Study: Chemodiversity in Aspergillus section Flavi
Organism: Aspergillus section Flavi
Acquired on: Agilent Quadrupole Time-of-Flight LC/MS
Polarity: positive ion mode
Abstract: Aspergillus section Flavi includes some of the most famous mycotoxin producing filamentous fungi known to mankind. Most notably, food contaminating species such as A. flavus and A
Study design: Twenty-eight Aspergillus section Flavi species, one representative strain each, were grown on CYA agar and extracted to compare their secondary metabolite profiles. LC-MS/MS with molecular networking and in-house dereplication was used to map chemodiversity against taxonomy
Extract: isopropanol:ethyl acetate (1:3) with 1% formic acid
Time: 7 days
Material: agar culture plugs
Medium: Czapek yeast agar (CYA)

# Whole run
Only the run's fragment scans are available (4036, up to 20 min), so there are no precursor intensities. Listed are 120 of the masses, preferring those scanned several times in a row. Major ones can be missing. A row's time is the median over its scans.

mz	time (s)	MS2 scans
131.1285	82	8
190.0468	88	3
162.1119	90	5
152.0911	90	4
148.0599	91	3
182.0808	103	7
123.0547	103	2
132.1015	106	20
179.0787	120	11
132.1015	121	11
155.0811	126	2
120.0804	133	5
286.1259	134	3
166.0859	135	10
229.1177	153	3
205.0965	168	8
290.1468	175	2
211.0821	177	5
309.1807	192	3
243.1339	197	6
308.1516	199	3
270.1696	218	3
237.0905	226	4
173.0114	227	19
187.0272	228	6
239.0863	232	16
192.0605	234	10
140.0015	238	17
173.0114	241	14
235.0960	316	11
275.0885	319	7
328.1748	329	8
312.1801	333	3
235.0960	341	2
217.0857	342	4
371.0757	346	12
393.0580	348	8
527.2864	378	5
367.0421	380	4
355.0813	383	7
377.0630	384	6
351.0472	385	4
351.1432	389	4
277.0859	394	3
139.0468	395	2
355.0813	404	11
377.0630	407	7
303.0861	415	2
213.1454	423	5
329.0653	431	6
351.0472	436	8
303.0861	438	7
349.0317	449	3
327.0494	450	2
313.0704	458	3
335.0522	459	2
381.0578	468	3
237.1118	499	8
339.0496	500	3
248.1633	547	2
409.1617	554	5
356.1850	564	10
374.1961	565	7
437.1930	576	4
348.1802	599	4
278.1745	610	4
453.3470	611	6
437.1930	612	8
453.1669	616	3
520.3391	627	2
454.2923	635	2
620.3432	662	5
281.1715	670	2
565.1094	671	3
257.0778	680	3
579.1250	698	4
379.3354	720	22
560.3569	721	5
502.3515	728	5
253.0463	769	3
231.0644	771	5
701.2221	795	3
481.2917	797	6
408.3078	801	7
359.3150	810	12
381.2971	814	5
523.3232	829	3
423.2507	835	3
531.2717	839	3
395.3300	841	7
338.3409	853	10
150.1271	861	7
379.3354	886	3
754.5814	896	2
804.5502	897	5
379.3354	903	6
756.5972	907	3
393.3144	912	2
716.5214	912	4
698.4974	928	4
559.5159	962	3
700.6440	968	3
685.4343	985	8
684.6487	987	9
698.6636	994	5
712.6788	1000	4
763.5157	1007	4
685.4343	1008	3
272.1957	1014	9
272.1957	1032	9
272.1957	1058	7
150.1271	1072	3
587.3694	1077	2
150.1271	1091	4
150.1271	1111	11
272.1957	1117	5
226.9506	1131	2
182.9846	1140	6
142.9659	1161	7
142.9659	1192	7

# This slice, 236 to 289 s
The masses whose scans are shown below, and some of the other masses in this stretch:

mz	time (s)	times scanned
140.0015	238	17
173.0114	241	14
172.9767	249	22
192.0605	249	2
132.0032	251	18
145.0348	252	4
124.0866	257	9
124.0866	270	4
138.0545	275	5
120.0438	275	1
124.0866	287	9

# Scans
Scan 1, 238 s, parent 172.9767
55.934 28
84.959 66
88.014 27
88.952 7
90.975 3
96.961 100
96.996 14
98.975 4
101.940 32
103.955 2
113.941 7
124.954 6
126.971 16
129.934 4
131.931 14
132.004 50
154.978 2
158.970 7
Reads as inorganic or metal-containing ion.

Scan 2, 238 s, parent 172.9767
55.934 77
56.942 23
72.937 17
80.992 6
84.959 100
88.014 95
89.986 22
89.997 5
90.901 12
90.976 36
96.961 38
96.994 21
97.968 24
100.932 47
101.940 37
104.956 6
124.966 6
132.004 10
Reads as inorganic or metal-containing ion.

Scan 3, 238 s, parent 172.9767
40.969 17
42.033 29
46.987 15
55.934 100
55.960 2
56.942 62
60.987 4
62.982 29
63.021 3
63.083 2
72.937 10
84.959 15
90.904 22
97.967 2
Reads as inorganic or metal-containing ion.

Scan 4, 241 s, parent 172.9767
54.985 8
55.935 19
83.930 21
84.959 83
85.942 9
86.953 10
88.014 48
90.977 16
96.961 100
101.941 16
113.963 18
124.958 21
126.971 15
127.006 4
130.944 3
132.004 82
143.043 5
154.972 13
Reads as inorganic or metal-containing ion. A better scan would help confirm this.

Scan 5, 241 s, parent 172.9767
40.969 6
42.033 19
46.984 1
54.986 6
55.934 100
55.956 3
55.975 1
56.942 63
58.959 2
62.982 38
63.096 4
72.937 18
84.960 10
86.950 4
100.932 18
Reads as inorganic or metal-containing ion.

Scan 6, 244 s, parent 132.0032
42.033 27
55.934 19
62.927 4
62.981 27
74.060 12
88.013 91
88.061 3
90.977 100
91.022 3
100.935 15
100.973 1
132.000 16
Likely salt cluster ion: C3H4NO2Na2+. A better scan would help confirm this.

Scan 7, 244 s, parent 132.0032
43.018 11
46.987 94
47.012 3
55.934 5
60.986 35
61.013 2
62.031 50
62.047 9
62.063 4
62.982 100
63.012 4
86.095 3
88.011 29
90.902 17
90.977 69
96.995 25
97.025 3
Likely salt cluster ion: C3H4NO2Na2+. A better scan would help confirm this.

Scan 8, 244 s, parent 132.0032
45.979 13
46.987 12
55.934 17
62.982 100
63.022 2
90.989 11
Reads as inorganic or metal-containing ion.

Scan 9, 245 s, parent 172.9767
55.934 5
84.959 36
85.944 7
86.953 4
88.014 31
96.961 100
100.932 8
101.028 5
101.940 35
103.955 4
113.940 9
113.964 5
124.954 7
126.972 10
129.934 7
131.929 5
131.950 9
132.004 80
Reads as inorganic or metal-containing ion.

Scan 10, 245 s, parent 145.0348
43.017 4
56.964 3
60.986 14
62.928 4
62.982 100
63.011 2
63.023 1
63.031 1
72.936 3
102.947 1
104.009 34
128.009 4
Reads as inorganic or metal-containing ion. A better scan would help confirm this.

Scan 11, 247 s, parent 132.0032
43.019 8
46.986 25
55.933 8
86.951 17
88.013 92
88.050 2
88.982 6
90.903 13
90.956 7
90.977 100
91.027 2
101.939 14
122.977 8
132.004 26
Likely salt cluster ion: C3H4NO2Na2+. A better scan would help confirm this.

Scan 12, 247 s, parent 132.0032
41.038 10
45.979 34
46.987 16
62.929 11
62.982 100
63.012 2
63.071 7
Reads as inorganic or metal-containing ion.

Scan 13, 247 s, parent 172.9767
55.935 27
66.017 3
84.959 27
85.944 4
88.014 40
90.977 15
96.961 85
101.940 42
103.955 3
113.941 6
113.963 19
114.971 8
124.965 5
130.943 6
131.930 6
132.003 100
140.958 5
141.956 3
Reads as inorganic or metal-containing ion.

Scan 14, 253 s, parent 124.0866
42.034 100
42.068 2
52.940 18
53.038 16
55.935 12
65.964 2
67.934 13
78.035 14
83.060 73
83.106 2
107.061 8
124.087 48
The ion is C6H10N3+.
Assigned peaks: m/z 42.034 C2H4N+ loss of C4H6N2; m/z 53.038 C4H5+ loss of C2H5N3; m/z 83.060 C4H7N2+ loss of C2H3N; m/z 107.061 C6H7N2+ loss of NH3; m/z 124.087 C6H10N3+ (precursor)

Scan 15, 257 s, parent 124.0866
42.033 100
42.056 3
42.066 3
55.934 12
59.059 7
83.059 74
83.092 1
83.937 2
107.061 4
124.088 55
The ion is C6H10N3+.
Assigned peaks: m/z 42.033 C2H4N+ loss of C4H6N2; m/z 59.059 C2H7N2+ loss of C4H3N; m/z 83.059 C4H7N2+ loss of C2H3N; m/z 124.088 C6H10N3+ (precursor)

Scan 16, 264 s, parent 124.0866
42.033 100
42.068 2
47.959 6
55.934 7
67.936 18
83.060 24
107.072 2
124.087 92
C6H10N3+; most likely C6H9N3 as [M+H]+. No structure assigned.
Assigned peaks: m/z 42.033 C2H4N+ loss of C4H6N2; m/z 83.060 C4H7N2+ loss of C2H3N; m/z 124.087 C6H10N3+ (precursor)
Candidates for C6H9N3 [M+H]+, with the chance of each: 2,4,6-trimethyl-1,3,5-triazine, Cc1nc(C)nc(C)n1 0.15; Cyanomethine, Cc1cc(N)nc(C)n1 0.09; 2,5-dimethylpyrimidin-4-amine, Cc1ncc(C)c(N)n1 0.03; something else 0.73

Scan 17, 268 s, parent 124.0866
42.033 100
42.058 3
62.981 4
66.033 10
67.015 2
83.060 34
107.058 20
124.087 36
The ion is C6H10N3+.
Assigned peaks: m/z 42.033 C2H4N+ loss of C4H6N2; m/z 66.033 C4H4N+ loss of C2H6N2; m/z 83.060 C4H7N2+ loss of C2H3N; m/z 124.087 C6H10N3+ (precursor)

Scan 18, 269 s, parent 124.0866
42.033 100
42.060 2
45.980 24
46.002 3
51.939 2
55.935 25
C6H10N3+; most likely C6H9N3 as [M+H]+. No structure assigned.
Assigned peaks: m/z 42.033 C2H4N+ loss of C4H6N2
Candidates for C6H9N3 [M+H]+, with the chance of each: 2,4,6-trimethyl-1,3,5-triazine, Cc1nc(C)nc(C)n1 0.17; 2-amino-4,6-dimethylpyrimidine, Cc1cc(C)nc(N)n1 0.05; Cyanomethine, Cc1cc(N)nc(C)n1 0.04; something else 0.74

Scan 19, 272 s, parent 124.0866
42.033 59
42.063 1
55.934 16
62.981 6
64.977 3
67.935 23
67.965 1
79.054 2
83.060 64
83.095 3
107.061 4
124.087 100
The ion is C6H10N3+.
Assigned peaks: m/z 42.033 C2H4N+ loss of C4H6N2; m/z 83.060 C4H7N2+ loss of C2H3N; m/z 107.061 C6H7N2+ loss of NH3; m/z 124.087 C6H10N3+ (precursor)

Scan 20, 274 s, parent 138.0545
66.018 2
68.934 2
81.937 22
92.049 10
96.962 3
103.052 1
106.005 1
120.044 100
The ion is C7H8NO2+.
Assigned peaks: m/z 92.049 C6H6N+ loss of CH2O2; m/z 120.044 C7H6NO+ loss of H2O

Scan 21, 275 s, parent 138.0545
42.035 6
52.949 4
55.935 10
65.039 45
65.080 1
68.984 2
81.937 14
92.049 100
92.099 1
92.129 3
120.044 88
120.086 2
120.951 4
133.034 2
The ion is C7H8NO2+. Likely class: Benzene and substituted derivatives.
Assigned peaks: m/z 42.035 C2H4N+ loss of C5H4O2; m/z 65.039 C5H5+ loss of C2H3NO2; m/z 92.049 C6H6N+ loss of CH2O2; m/z 120.044 C7H6NO+ loss of H2O

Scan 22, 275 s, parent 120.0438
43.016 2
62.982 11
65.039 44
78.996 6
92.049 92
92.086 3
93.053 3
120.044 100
2-Aminobenzoic acid, Nc1ccccc1C(=O)O; C7H7NO2, [M+H-H2O]+. No standard was run.
Assigned peaks: m/z 65.039 C5H5+ loss of C2HNO; m/z 92.049 C6H6N+ loss of CO; m/z 120.044 C7H6NO+ (precursor)
Candidates for C7H7NO2 [M+H-H2O]+, with the chance of each: 2-Aminobenzoic acid, Nc1ccccc1C(=O)O 0.93; something else 0.07

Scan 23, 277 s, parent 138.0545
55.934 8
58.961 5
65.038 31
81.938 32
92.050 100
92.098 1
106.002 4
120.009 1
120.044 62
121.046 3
Elutes with scan 22, and together they fit one molecule, C7H7NO2, as [M+H-H2O]+ there and [M+H]+ here. The ion is then C7H8NO2+.
Assigned peaks: m/z 65.038 C5H5+ loss of C2H3NO2; m/z 92.050 C6H6N+ loss of CH2O2; m/z 120.044 C7H6NO+ loss of H2O

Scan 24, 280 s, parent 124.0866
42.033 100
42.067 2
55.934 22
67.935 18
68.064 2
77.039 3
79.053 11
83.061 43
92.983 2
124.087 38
The ion is C6H10N3+.
Assigned peaks: m/z 42.033 C2H4N+ loss of C4H6N2; m/z 83.061 C4H7N2+ loss of C2H3N; m/z 124.087 C6H10N3+ (precursor)

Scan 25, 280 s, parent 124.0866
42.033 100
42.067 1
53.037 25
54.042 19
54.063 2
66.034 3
The ion is C6H10N3+.
Assigned peaks: m/z 42.033 C2H4N+ loss of C4H6N2
Candidates for C6H9N3 [M+H]+, with the chance of each: 3,5-Dimethylpyrazin-2-amine, Cc1cnc(N)c(C)n1 0.12; something else 0.88

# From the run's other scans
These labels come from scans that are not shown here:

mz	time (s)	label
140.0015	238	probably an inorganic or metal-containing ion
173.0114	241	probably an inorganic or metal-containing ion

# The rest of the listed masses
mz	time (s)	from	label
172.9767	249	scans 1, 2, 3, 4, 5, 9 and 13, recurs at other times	probably an inorganic or metal-containing ion (perhaps background, or a peak's tail)
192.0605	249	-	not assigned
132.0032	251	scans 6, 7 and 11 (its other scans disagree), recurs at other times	probably a salt cluster ion (perhaps background, or a peak's tail)
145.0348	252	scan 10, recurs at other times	probably an inorganic or metal-containing ion (perhaps background, or a peak's tail)
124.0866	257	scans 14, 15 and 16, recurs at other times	probably C6H9N3 [M+H]+ (perhaps background, or a peak's tail)
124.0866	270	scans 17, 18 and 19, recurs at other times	probably C6H9N3 [M+H]+ (perhaps background, or a peak's tail)
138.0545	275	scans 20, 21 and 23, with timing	probably [M+H]+ of the molecule that gives 120.0438 (2-Aminobenzoic acid)
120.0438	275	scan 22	2-Aminobenzoic acid, C7H7NO2 [M+H-H2O]+
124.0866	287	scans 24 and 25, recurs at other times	C6H10N3+ (perhaps background, or a peak's tail)

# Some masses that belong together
- At 275 s, 2 masses probably come from one molecule, 2-Aminobenzoic acid (C7H7NO2): 120.0438 [M+H-H2O]+ and 138.0545 [M+H]+.